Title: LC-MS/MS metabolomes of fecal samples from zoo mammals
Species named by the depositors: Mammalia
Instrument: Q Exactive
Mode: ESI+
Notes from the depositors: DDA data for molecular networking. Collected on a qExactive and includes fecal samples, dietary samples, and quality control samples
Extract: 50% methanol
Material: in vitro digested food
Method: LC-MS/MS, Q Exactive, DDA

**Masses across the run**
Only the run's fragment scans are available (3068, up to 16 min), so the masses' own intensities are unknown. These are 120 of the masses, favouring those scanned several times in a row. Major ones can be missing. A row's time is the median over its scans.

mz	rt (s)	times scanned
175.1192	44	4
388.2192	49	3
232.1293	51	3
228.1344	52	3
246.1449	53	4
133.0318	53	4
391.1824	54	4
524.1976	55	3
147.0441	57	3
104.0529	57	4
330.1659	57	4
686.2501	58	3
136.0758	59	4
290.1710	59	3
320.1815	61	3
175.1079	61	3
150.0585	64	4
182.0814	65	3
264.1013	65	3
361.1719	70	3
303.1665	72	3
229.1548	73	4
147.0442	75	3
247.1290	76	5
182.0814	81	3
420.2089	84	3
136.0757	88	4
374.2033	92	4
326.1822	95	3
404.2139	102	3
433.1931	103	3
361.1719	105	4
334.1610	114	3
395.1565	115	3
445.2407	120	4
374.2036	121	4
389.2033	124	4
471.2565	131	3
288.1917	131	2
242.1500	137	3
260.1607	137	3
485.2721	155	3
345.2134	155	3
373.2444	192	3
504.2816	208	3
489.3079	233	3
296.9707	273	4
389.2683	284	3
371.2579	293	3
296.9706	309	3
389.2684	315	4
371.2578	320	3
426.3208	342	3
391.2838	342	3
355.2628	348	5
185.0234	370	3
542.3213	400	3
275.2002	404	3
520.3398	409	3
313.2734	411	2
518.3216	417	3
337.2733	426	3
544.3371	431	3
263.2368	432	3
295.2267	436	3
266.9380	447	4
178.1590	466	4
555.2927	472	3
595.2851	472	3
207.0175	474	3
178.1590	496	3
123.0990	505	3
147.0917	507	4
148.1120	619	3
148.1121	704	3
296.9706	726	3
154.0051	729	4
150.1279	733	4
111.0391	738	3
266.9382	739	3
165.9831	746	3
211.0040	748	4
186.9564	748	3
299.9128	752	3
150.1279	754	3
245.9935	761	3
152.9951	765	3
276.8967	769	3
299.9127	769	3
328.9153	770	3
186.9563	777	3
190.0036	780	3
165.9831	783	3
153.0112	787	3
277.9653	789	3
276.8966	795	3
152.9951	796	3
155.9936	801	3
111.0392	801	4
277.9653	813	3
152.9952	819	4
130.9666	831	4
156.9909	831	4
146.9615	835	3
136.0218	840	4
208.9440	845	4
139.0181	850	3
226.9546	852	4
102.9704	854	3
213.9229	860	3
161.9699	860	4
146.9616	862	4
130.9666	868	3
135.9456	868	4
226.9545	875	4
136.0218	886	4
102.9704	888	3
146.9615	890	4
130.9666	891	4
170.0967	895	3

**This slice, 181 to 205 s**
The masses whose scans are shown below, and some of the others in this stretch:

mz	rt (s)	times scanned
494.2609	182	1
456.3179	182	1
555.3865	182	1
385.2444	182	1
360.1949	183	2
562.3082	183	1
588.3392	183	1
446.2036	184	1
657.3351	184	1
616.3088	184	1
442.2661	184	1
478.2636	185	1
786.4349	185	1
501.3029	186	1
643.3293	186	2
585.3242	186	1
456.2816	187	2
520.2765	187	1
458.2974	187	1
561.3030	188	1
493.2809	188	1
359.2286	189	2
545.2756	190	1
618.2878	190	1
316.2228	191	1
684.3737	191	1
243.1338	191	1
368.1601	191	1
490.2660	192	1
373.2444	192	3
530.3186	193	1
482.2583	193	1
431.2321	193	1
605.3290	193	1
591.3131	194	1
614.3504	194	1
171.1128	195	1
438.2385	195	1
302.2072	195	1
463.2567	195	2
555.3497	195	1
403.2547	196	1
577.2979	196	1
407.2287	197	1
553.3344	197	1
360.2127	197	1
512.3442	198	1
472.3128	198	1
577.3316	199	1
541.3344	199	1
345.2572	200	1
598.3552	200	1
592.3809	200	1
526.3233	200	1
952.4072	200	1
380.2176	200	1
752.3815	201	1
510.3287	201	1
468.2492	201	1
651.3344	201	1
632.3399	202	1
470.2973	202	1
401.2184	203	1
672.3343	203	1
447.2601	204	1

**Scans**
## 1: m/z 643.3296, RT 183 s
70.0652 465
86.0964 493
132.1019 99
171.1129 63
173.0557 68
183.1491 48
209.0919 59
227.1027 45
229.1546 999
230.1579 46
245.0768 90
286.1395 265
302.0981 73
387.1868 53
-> Likely formula C28H46N6O11 ([M+H]+, ion C28H47N6O11+). Estimated probability 0.94.
Peaks:
m/z 70.0652 C4H8N+
m/z 86.0964 C5H12N+
m/z 132.1019 C6H14NO2+
m/z 171.1129 C8H15N2O2+
m/z 173.0557 C6H9N2O4+
m/z 183.1491 C10H19N2O+
m/z 209.0919 C10H13N2O3+
m/z 227.1027 C10H15N2O4+
m/z 229.1546 C11H21N2O3+
m/z 245.0768 C9H13N2O6+
m/z 286.1395 C12H20N3O5+
m/z 302.0981 C11H16N3O7+

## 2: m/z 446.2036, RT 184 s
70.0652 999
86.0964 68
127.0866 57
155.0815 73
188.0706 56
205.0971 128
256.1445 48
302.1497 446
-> Likely formula C21H27N5O6 ([M+H]+, ion C21H28N5O6+). Estimated probability 1.00.
Peaks:
m/z 70.0652 C4H8N+
m/z 86.0964 C5H12N+
m/z 127.0866 C6H11N2O+
m/z 155.0815 C7H11N2O2+
m/z 188.0706 C11H10NO2+
m/z 205.0971 C11H13N2O2+
m/z 256.1445 C15H18N3O+
m/z 302.1497 C16H20N3O3+
Candidates for C21H27N5O6 [M+H]+, with the chance of each:
NC(CO)C(=O)NCC(=O)N1CCCC1C(=O)NC(Cc1c[nH]c2ccccc12)C(=O)O (in silico) (23%)
other (77%)

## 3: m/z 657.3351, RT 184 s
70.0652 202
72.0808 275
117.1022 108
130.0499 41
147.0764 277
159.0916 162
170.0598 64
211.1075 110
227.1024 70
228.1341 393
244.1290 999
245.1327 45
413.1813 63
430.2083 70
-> Likely formula C31H44N8O8 ([M+H]+, ion C31H45N8O8+). Estimated probability 0.98.
Peaks:
m/z 70.0652 C4H8N+
m/z 72.0808 C4H10N+
m/z 117.1022 C5H13N2O+
m/z 130.0499 C5H8NO3+
m/z 147.0764 C5H11N2O3+
m/z 159.0916 C10H11N2+
m/z 170.0598 C11H8NO+
m/z 211.1075 C10H15N2O3+
m/z 227.1024 C10H15N2O4+
m/z 228.1341 C10H18N3O3+
m/z 244.1290 C10H18N3O4+
m/z 413.1813 C21H25N4O5+
m/z 430.2083 C21H28N5O5+
Candidates for C31H44N8O8 [M+H]+, with the chance of each:
CC(C)C(N)C(=O)NC(CCC(N)=O)C(=O)NC(Cc1c[nH]c2ccccc12)C(=O)N1CCCC1C(=O)NC(CCC(N)=O)C(=O)O (in silico) (21%)
other (79%)

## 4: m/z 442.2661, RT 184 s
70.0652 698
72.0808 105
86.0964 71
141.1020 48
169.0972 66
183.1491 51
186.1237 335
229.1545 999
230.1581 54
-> Likely formula C20H35N5O6 ([M+H]+, ion C20H36N5O6+). Estimated probability 0.98.
Peaks:
m/z 70.0652 C4H8N+
m/z 72.0808 C4H10N+
m/z 86.0964 C5H12N+
m/z 141.1020 C7H13N2O+
m/z 169.0972 C8H13N2O2+
m/z 183.1491 C10H19N2O+
m/z 186.1237 C8H16N3O2+
m/z 229.1545 C11H21N2O3+
Candidates for C20H35N5O6 [M+H]+, with the chance of each:
CCC(C)C(NC(=O)C1CCCN1C(=O)C(NC(=O)C(N)CC(N)=O)C(C)C)C(=O)O (in silico) (10%)
CC(C)CC(NC(=O)C1CCCN1C(=O)C(NC(=O)C(N)CC(N)=O)C(C)C)C(=O)O (in silico) (5%)
other (85%)

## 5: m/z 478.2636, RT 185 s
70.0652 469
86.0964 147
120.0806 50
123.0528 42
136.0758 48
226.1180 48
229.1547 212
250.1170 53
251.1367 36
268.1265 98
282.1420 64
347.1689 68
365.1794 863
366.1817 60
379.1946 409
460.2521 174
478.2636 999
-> Likely formula C21H37N5O6 ([M+Na]+, ion C21H37N5NaO6+). Estimated probability 0.99.
Peaks:
m/z 70.0652 C4H8N+
m/z 86.0964 C5H12N+
m/z 120.0806 C8H10N+
m/z 123.0528 C4H8N2NaO+
m/z 136.0758 C8H10NO+
m/z 226.1180 C10H16N3O3+
m/z 229.1547 C11H21N2O3+
m/z 250.1170 C10H17N3NaO3+
m/z 251.1367 C11H20N2NaO3+
m/z 268.1265 C10H19N3NaO4+
m/z 282.1420 C11H21N3NaO4+
m/z 347.1689 C15H24N4NaO4+
m/z 365.1794 C15H26N4NaO5+
m/z 379.1946 C16H28N4NaO5+ (C5H9NO lost)
m/z 460.2521 C21H35N5NaO5+ (H2O lost)
m/z 478.2636 C21H37N5NaO6+ precursor
Candidates for C21H37N5O6 [M+Na]+, with the chance of each:
CCC(C)C(NC(=O)C1CCCN1C(=O)C(NC(=O)C(N)CCC(N)=O)C(C)C)C(=O)O (in silico) (10%)
CC(C)CC(NC(=O)C1CCCN1C(=O)C(NC(=O)C(N)CCC(N)=O)C(C)C)C(=O)O (in silico) (6%)
other (84%)

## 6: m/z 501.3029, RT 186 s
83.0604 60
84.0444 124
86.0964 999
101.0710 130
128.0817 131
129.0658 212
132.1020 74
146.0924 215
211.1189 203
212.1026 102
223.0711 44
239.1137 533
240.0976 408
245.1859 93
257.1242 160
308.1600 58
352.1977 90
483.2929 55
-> Likely formula C22H40N6O7 ([M+H]+, ion C22H41N6O7+). Estimated probability 0.94.
Peaks:
m/z 83.0604 C4H7N2+
m/z 84.0444 C4H6NO+
m/z 86.0964 C5H12N+
m/z 101.0710 C4H9N2O+
m/z 128.0817 C5H10N3O+
m/z 129.0658 C5H9N2O2+
m/z 132.1020 C6H14NO2+
m/z 146.0924 C5H12N3O2+
m/z 211.1189 C9H15N4O2+
m/z 212.1026 C9H14N3O3+
m/z 223.0711 C10H11N2O4+
m/z 239.1137 C10H15N4O3+
m/z 240.0976 C10H14N3O4+
m/z 245.1859 C12H25N2O3+
m/z 257.1242 C10H17N4O4+
m/z 308.1600 C15H22N3O4+
m/z 352.1977 C16H26N5O4+
m/z 483.2929 C22H39N6O6+ (H2O lost)

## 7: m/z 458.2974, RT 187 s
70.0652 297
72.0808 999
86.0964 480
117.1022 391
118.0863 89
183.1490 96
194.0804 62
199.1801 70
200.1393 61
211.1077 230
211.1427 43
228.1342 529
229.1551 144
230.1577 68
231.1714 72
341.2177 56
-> Likely formula C21H39N5O6 ([M+H]+, ion C21H40N5O6+). Estimated probability 0.98.
Peaks:
m/z 70.0652 C4H8N+
m/z 72.0808 C4H10N+
m/z 86.0964 C5H12N+
m/z 117.1022 C5H13N2O+
m/z 118.0863 C5H12NO2+
m/z 183.1490 C10H19N2O+
m/z 194.0804 C10H12NO3+
m/z 199.1801 C11H23N2O+
m/z 200.1393 C9H18N3O2+
m/z 211.1077 C10H15N2O3+
m/z 228.1342 C10H18N3O3+
m/z 229.1551 C11H21N2O3+
m/z 341.2177 C16H29N4O4+

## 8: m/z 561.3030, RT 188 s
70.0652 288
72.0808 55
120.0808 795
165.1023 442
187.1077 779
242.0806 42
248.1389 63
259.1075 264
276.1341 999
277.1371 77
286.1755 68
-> Likely formula C27H40N6O7 ([M+H]+, ion C27H41N6O7+). Estimated probability 0.99.
Peaks:
m/z 70.0652 C4H8N+
m/z 72.0808 C4H10N+
m/z 120.0808 C8H10N+
m/z 165.1023 C9H13N2O+
m/z 187.1077 C8H15N2O3+
m/z 242.0806 C14H12NO3+
m/z 248.1389 C13H18N3O2+
m/z 259.1075 C14H15N2O3+
m/z 276.1341 C14H18N3O3+
m/z 286.1755 C13H24N3O4+
Candidates for C27H40N6O7 [M+H]+, with the chance of each:
CC(NC(=O)C1CCCN1C(=O)C(NC(=O)C(CCC(N)=O)NC(=O)C(N)Cc1ccccc1)C(C)C)C(=O)O (in silico) (15%)
other (85%)

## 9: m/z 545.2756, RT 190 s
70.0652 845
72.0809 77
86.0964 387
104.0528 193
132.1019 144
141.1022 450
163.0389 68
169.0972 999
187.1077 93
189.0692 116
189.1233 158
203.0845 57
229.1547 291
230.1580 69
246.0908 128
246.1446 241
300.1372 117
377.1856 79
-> Likely formula C23H40N6O7S ([M+H]+, ion C23H41N6O7S+). Estimated probability 0.93.
Peaks:
m/z 70.0652 C4H8N+
m/z 72.0809 C4H10N+
m/z 86.0964 C5H12N+
m/z 104.0528 C4H10NS+
m/z 132.1019 C6H14NO2+
m/z 141.1022 C7H13N2O+
m/z 169.0972 C8H13N2O2+
m/z 187.1077 C8H15N2O3+
m/z 189.1233 C8H17N2O3+
m/z 203.0845 C8H15N2O2S+
m/z 229.1547 C11H21N2O3+
m/z 246.1446 C10H20N3O4+
m/z 300.1372 C13H22N3O3S+
m/z 377.1856 C15H29N4O5S+

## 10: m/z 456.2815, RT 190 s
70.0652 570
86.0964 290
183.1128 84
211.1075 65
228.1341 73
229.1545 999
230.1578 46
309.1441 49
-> Comes out with scan 5, and together they fit one molecule, C21H37N5O6, as [M+Na]+ there and [M+H]+ here. That would make the ion C21H38N5O6+.
Peaks:
m/z 70.0652 C4H8N+
m/z 86.0964 C5H12N+
m/z 183.1128 C9H15N2O2+
m/z 211.1075 C10H15N2O3+
m/z 228.1341 C10H18N3O3+
m/z 229.1545 C11H21N2O3+
m/z 309.1441 C15H21N2O5+

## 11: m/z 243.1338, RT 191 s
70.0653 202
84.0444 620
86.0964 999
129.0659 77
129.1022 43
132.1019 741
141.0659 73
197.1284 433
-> The ion is C11H19N2O4+. Estimated probability 1.00. Likely class: Carboxylic acids and derivatives.
Peaks:
m/z 70.0653 C4H8N+
m/z 84.0444 C4H6NO+
m/z 86.0964 C5H12N+
m/z 129.0659 C5H9N2O2+
m/z 129.1022 C6H13N2O+
m/z 132.1019 C6H14NO2+
m/z 141.0659 C6H9N2O2+
m/z 197.1284 C10H17N2O2+ (CH2O2 lost)

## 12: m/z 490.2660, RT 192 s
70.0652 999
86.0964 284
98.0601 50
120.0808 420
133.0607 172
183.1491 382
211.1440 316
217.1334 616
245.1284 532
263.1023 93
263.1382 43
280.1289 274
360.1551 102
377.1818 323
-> Likely formula C24H35N5O6 ([M+H]+, ion C24H36N5O6+). Estimated probability 0.96.
Peaks:
m/z 70.0652 C4H8N+
m/z 86.0964 C5H12N+
m/z 98.0601 C5H8NO+
m/z 120.0808 C8H10N+
m/z 133.0607 C4H9N2O3+
m/z 183.1491 C10H19N2O+
m/z 211.1440 C11H19N2O2+
m/z 217.1334 C13H17N2O+
m/z 245.1284 C14H17N2O2+
m/z 263.1023 C13H15N2O4+
m/z 263.1382 C14H19N2O3+
m/z 280.1289 C13H18N3O4+
m/z 360.1551 C18H22N3O5+
m/z 377.1818 C18H25N4O5+
Candidates for C24H35N5O6 [M+H]+, with the chance of each:
CC(C)CC(N)C(=O)N1CCCC1C(=O)NC(Cc1ccccc1)C(=O)NC(CC(N)=O)C(=O)O (in silico) (9%)
CCC(C)C(N)C(=O)N1CCCC1C(=O)NC(Cc1ccccc1)C(=O)NC(CC(N)=O)C(=O)O (in silico) (6%)
other (85%)

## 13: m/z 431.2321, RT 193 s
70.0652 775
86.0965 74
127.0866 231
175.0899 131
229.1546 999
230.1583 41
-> Likely formula C19H34N4O5S ([M+H]+, ion C19H35N4O5S+). Estimated probability 0.93.
Peaks:
m/z 70.0652 C4H8N+
m/z 86.0965 C5H12N+
m/z 127.0866 C6H11N2O+
m/z 175.0899 C7H15N2OS+
m/z 229.1546 C11H21N2O3+

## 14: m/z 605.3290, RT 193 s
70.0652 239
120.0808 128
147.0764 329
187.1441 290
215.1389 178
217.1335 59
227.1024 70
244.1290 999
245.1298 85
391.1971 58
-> Likely formula C29H44N6O8 ([M+H]+, ion C29H45N6O8+). Estimated probability 0.97. Likely class: Polypeptides.
Peaks:
m/z 70.0652 C4H8N+
m/z 120.0808 C8H10N+
m/z 147.0764 C5H11N2O3+
m/z 187.1441 C9H19N2O2+
m/z 215.1389 C10H19N2O3+
m/z 217.1335 C13H17N2O+
m/z 227.1024 C10H15N2O4+
m/z 244.1290 C10H18N3O4+
m/z 391.1971 C19H27N4O5+

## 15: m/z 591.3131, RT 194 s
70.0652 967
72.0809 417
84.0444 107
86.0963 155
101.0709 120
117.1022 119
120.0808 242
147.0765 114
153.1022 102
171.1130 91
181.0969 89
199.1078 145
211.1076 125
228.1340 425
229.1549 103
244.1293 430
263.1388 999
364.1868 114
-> Likely formula C28H42N6O8 ([M+H]+, ion C28H43N6O8+). Estimated probability 0.76.
Peaks:
m/z 70.0652 C4H8N+
m/z 72.0809 C4H10N+
m/z 84.0444 C4H6NO+
m/z 86.0963 C5H12N+
m/z 101.0709 C4H9N2O+
m/z 117.1022 C5H13N2O+
m/z 120.0808 C8H10N+
m/z 147.0765 C5H11N2O3+
m/z 153.1022 C8H13N2O+
m/z 171.1130 C8H15N2O2+
m/z 181.0969 C9H13N2O2+
m/z 199.1078 C9H15N2O3+
m/z 211.1076 C10H15N2O3+
m/z 228.1340 C10H18N3O3+
m/z 229.1549 C11H21N2O3+
m/z 244.1293 C10H18N3O4+
m/z 263.1388 C14H19N2O3+
m/z 364.1868 C18H26N3O5+

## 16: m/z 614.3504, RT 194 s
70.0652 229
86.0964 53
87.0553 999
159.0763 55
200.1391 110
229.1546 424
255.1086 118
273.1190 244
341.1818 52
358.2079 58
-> Likely formula C27H47N7O9 ([M+H]+, ion C27H48N7O9+). Estimated probability 0.97.
Peaks:
m/z 70.0652 C4H8N+
m/z 86.0964 C5H12N+
m/z 87.0553 C3H7N2O+
m/z 159.0763 C6H11N2O3+
m/z 200.1391 C9H18N3O2+
m/z 229.1546 C11H21N2O3+
m/z 255.1086 C10H15N4O4+
m/z 273.1190 C10H17N4O5+
m/z 341.1818 C15H25N4O5+

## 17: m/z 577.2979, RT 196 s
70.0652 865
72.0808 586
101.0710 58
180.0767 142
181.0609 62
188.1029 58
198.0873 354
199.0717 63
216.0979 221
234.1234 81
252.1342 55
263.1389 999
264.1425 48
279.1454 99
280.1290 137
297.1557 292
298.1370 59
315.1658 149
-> Likely formula C27H40N6O8 ([M+H]+, ion C27H41N6O8+). Estimated probability 0.99.
Peaks:
m/z 70.0652 C4H8N+
m/z 72.0808 C4H10N+
m/z 101.0710 C4H9N2O+
m/z 180.0767 C8H10N3O2+
m/z 181.0609 C8H9N2O3+
m/z 188.1029 C7H14N3O3+
m/z 198.0873 C8H12N3O3+
m/z 216.0979 C8H14N3O4+
m/z 234.1234 C12H16N3O2+
m/z 252.1342 C12H18N3O3+
m/z 263.1389 C14H19N2O3+
m/z 279.1454 C13H19N4O3+
m/z 280.1290 C13H18N3O4+
m/z 297.1557 C13H21N4O4+
m/z 315.1658 C13H23N4O5+
Candidates for C27H40N6O8 [M+H]+, with the chance of each:
CC(C)C(NC(=O)C(CO)NC(=O)C(N)CCC(N)=O)C(=O)N1CCCC1C(=O)NC(Cc1ccccc1)C(=O)O (in silico) (18%)
other (82%)

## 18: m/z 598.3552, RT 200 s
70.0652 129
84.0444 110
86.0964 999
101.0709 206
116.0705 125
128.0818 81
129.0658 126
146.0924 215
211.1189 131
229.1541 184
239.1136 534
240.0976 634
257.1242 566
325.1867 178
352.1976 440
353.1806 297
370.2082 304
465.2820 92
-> Likely formula C27H47N7O8 ([M+H]+, ion C27H48N7O8+). Estimated probability 0.98.
Peaks:
m/z 70.0652 C4H8N+
m/z 84.0444 C4H6NO+
m/z 86.0964 C5H12N+
m/z 101.0709 C4H9N2O+
m/z 116.0705 C5H10NO2+
m/z 128.0818 C5H10N3O+
m/z 129.0658 C5H9N2O2+
m/z 146.0924 C5H12N3O2+
m/z 211.1189 C9H15N4O2+
m/z 229.1541 C11H21N2O3+
m/z 239.1136 C10H15N4O3+
m/z 240.0976 C10H14N3O4+
m/z 257.1242 C10H17N4O4+
m/z 353.1806 C14H23N7O4+•
m/z 370.2082 C16H28N5O5+
m/z 465.2820 C22H37N6O5+

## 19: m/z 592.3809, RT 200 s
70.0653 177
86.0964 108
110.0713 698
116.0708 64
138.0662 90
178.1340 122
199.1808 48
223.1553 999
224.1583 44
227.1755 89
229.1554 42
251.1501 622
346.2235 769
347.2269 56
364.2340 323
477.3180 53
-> Likely formula C29H49N7O6 ([M+H]+, ion C29H50N7O6+). Estimated probability 0.98.
Peaks:
m/z 70.0653 C4H8N+
m/z 86.0964 C5H12N+
m/z 110.0713 C5H8N3+
m/z 116.0708 C5H10NO2+
m/z 138.0662 C6H8N3O+
m/z 178.1340 C10H16N3+
m/z 199.1808 C11H23N2O+
m/z 223.1553 C11H19N4O+
m/z 227.1755 C12H23N2O2+
m/z 229.1554 C11H21N2O3+
m/z 251.1501 C12H19N4O2+
m/z 364.2340 C18H30N5O3+
m/z 477.3180 C24H41N6O4+

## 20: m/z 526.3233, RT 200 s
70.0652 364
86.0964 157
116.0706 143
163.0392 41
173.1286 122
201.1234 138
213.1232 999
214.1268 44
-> The ion is C25H44N5O7+. Estimated probability 0.97.
Peaks:
m/z 70.0652 C4H8N+
m/z 86.0964 C5H12N+
m/z 116.0706 C5H10NO2+
m/z 163.0392 C9H7O3+
m/z 173.1286 C8H17N2O2+
m/z 201.1234 C9H17N2O3+
m/z 213.1232 C10H17N2O3+

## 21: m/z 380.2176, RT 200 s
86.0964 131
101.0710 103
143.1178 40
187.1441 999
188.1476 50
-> Likely formula C19H29N3O5 ([M+H]+, ion C19H30N3O5+). Estimated probability 1.00.
Peaks:
m/z 86.0964 C5H12N+
m/z 101.0710 C4H9N2O+
m/z 143.1178 C7H15N2O+
m/z 187.1441 C9H19N2O2+
Candidates for C19H29N3O5 [M+H]+, with the chance of each:
Thr-Ile-Phe, CCC(C)C(NC(=O)C(N)C(C)O)C(=O)NC(Cc1ccccc1)C(=O)O (44%)
Thr-Leu-Phe, CC(C)CC(NC(=O)C(N)C(C)O)C(=O)NC(Cc1ccccc1)C(=O)O (7%)
other (49%)

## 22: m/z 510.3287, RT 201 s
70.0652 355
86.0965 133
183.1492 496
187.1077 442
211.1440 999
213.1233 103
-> Likely formula C25H43N5O6 ([M+H]+, ion C25H44N5O6+). Estimated probability 0.99. Likely class: Polypeptides.
Peaks:
m/z 70.0652 C4H8N+
m/z 86.0965 C5H12N+
m/z 183.1492 C10H19N2O+
m/z 187.1077 C8H15N2O3+
m/z 211.1440 C11H19N2O2+
m/z 213.1233 C10H17N2O3+

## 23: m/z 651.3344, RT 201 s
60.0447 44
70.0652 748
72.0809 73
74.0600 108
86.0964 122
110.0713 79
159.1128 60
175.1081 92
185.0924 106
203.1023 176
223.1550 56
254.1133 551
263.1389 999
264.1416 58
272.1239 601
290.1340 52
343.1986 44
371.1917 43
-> Likely formula C30H46N6O10 ([M+H]+, ion C30H47N6O10+). Estimated probability 0.98.
Peaks:
m/z 60.0447 C2H6NO+
m/z 70.0652 C4H8N+
m/z 72.0809 C4H10N+
m/z 74.0600 C3H8NO+
m/z 86.0964 C5H12N+
m/z 110.0713 C5H8N3+
m/z 159.1128 C7H15N2O2+
m/z 175.1081 C7H15N2O3+
m/z 185.0924 C8H13N2O3+
m/z 203.1023 C8H15N2O4+
m/z 223.1550 C11H19N4O+
m/z 254.1133 C11H16N3O4+
m/z 263.1389 C14H19N2O3+
m/z 272.1239 C11H18N3O5+
m/z 290.1340 C11H20N3O6+
Candidates for C30H46N6O10 [M+H]+, with the chance of each:
CC(C)C(NC(=O)C(CO)NC(=O)C(NC(=O)C(N)C(C)O)C(C)O)C(=O)N1CCCC1C(=O)NC(Cc1ccccc1)C(=O)O (in silico) (13%)
other (87%)

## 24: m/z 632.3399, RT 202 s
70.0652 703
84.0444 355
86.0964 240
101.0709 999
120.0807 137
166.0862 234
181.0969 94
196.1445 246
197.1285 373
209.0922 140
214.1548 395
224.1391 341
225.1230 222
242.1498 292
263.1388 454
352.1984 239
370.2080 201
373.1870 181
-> Likely formula C30H45N7O8 ([M+H]+, ion C30H46N7O8+). Estimated probability 0.99.
Peaks:
m/z 70.0652 C4H8N+
m/z 84.0444 C4H6NO+
m/z 86.0964 C5H12N+
m/z 101.0709 C4H9N2O+
m/z 120.0807 C8H10N+
m/z 166.0862 C9H12NO2+
m/z 181.0969 C9H13N2O2+
m/z 196.1445 C10H18N3O+
m/z 197.1285 C10H17N2O2+
m/z 209.0922 C10H13N2O3+
m/z 214.1548 C10H20N3O2+
m/z 224.1391 C11H18N3O2+
m/z 225.1230 C11H17N2O3+
m/z 242.1498 C11H20N3O3+
m/z 263.1388 C14H19N2O3+
m/z 352.1984 C16H26N5O4+
m/z 370.2080 C16H28N5O5+
m/z 373.1870 C19H25N4O4+
Candidates for C30H45N7O8 [M+H]+, with the chance of each:
CC(C)CC(NC(=O)C(N)CCC(N)=O)C(=O)NC(CCC(N)=O)C(=O)N1CCCC1C(=O)NC(Cc1ccccc1)C(=O)O (in silico) (19%)
other (81%)

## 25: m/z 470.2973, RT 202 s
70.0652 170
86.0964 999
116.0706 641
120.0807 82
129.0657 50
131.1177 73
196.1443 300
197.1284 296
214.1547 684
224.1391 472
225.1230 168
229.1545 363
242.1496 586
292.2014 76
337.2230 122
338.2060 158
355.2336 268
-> Likely formula C22H39N5O6 ([M+H]+, ion C22H40N5O6+). Estimated probability 0.99.
Peaks:
m/z 70.0652 C4H8N+
m/z 86.0964 C5H12N+
m/z 116.0706 C5H10NO2+
m/z 120.0807 C8H10N+
m/z 129.0657 C5H9N2O2+
m/z 131.1177 C6H15N2O+
m/z 196.1443 C10H18N3O+
m/z 197.1284 C10H17N2O2+
m/z 214.1547 C10H20N3O2+
m/z 224.1391 C11H18N3O2+
m/z 225.1230 C11H17N2O3+
m/z 229.1545 C11H21N2O3+
m/z 242.1496 C11H20N3O3+
m/z 292.2014 C16H26N3O2+
m/z 337.2230 C17H29N4O3+
m/z 355.2336 C17H31N4O4+
Candidates for C22H39N5O6 [M+H]+, with the chance of each:
Gln-Leu-Leu-Pro, CC(C)CC(NC(=O)C(N)CCC(N)=O)C(=O)NC(CC(C)C)C(=O)N1CCCC1C(=O)O (10%)
other (90%)

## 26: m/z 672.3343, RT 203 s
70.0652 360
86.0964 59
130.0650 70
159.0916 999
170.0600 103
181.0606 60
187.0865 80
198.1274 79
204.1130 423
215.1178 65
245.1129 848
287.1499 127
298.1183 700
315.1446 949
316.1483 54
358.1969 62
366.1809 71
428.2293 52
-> Likely formula C32H45N7O9 ([M+H]+, ion C32H46N7O9+). Estimated probability 0.97.
Peaks:
m/z 70.0652 C4H8N+
m/z 86.0964 C5H12N+
m/z 130.0650 C9H8N+
m/z 159.0916 C10H11N2+
m/z 170.0600 C11H8NO+
m/z 181.0606 C8H9N2O3+
m/z 187.0865 C11H11N2O+
m/z 198.1274 C14H16N+
m/z 204.1130 C11H14N3O+
m/z 215.1178 C13H15N2O+
m/z 245.1129 C10H17N2O5+
m/z 287.1499 C15H19N4O2+
m/z 298.1183 C16H16N3O3+
m/z 358.1969 C16H28N3O6+
m/z 366.1809 C21H24N3O3+
Candidates for C32H45N7O9 [M+H]+, with the chance of each:
CCC(C)C(NC(=O)C(CCC(N)=O)NC(=O)C(N)Cc1c[nH]c2ccccc12)C(=O)N1CCCC1C(=O)NC(CCC(=O)O)C(=O)O (in silico) (13%)
CC(C)CC(NC(=O)C(CCC(N)=O)NC(=O)C(N)Cc1c[nH]c2ccccc12)C(=O)N1CCCC1C(=O)NC(CCC(=O)O)C(=O)O (in silico) (7%)
other (80%)

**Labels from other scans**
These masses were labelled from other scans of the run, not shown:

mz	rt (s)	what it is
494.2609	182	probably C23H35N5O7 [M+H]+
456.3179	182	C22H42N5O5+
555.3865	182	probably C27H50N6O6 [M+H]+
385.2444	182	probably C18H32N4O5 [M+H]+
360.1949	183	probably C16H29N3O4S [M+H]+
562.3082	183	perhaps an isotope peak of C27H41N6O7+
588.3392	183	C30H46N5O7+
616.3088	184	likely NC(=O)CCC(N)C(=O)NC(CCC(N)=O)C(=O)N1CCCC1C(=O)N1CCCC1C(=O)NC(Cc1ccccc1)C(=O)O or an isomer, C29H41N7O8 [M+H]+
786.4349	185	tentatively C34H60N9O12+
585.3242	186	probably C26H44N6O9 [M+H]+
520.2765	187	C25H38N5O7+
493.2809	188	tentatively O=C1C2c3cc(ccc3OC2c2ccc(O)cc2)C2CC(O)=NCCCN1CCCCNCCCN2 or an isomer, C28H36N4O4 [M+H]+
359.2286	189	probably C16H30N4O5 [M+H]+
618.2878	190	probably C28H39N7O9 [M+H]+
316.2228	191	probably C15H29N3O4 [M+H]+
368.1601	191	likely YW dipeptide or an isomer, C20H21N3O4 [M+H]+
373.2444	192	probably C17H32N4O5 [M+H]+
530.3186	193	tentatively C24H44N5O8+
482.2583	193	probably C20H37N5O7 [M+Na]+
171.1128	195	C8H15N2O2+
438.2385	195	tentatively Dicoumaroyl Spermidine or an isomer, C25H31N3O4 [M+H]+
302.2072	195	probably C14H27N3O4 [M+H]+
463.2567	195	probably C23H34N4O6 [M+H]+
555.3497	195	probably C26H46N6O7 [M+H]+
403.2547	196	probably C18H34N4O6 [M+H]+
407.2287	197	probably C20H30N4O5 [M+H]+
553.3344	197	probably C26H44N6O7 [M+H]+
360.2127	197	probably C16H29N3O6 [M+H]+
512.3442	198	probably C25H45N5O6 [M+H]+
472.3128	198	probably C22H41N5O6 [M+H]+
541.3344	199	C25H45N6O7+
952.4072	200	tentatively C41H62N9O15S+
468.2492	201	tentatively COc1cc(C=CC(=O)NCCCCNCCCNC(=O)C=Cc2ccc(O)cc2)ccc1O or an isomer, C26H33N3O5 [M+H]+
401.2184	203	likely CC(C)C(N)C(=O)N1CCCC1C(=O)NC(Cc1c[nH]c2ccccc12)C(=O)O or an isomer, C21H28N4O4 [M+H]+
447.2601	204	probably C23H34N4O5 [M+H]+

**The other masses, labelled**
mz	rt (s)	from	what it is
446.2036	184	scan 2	probably C21H27N5O6 [M+H]+
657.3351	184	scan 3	probably C31H44N8O8 [M+H]+
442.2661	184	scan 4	probably C20H35N5O6 [M+H]+
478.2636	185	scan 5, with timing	probably [M+Na]+ of the molecule that gives 456.2816 (C21H37N5O6)
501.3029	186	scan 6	probably C22H40N6O7 [M+H]+
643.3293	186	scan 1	probably C28H46N6O11 [M+H]+
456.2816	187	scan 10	probably C21H37N5O6 [M+H]+
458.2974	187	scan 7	probably C21H39N5O6 [M+H]+
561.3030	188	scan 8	probably C27H40N6O7 [M+H]+
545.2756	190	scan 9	probably C23H40N6O7S [M+H]+
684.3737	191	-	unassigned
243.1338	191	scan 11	C11H19N2O4+
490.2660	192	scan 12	probably C24H35N5O6 [M+H]+
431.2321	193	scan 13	probably C19H34N4O5S [M+H]+
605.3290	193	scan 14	probably C29H44N6O8 [M+H]+
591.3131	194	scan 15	probably C28H42N6O8 [M+H]+
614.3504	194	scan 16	probably C27H47N7O9 [M+H]+
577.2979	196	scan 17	probably C27H40N6O8 [M+H]+
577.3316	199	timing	probably [M+Na]+ of the molecule that gives 555.3497 (C26H46N6O7)
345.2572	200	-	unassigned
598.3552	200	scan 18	probably C27H47N7O8 [M+H]+
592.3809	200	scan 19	probably C29H49N7O6 [M+H]+
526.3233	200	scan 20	C25H44N5O7+
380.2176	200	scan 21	probably C19H29N3O5 [M+H]+
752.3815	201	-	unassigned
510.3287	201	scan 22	probably C25H43N5O6 [M+H]+
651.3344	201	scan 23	probably C30H46N6O10 [M+H]+
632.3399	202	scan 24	probably C30H45N7O8 [M+H]+
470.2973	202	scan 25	probably C22H39N5O6 [M+H]+
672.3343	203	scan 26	probably C32H45N7O9 [M+H]+

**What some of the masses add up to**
- At 187 s, 2 masses probably come from one molecule, C21H37N5O6: 456.2816 [M+H]+ and 478.2636 [M+Na]+.
- At 195 s, 2 masses probably come from one molecule, C26H46N6O7: 555.3497 [M+H]+ and 577.3316 [M+Na]+.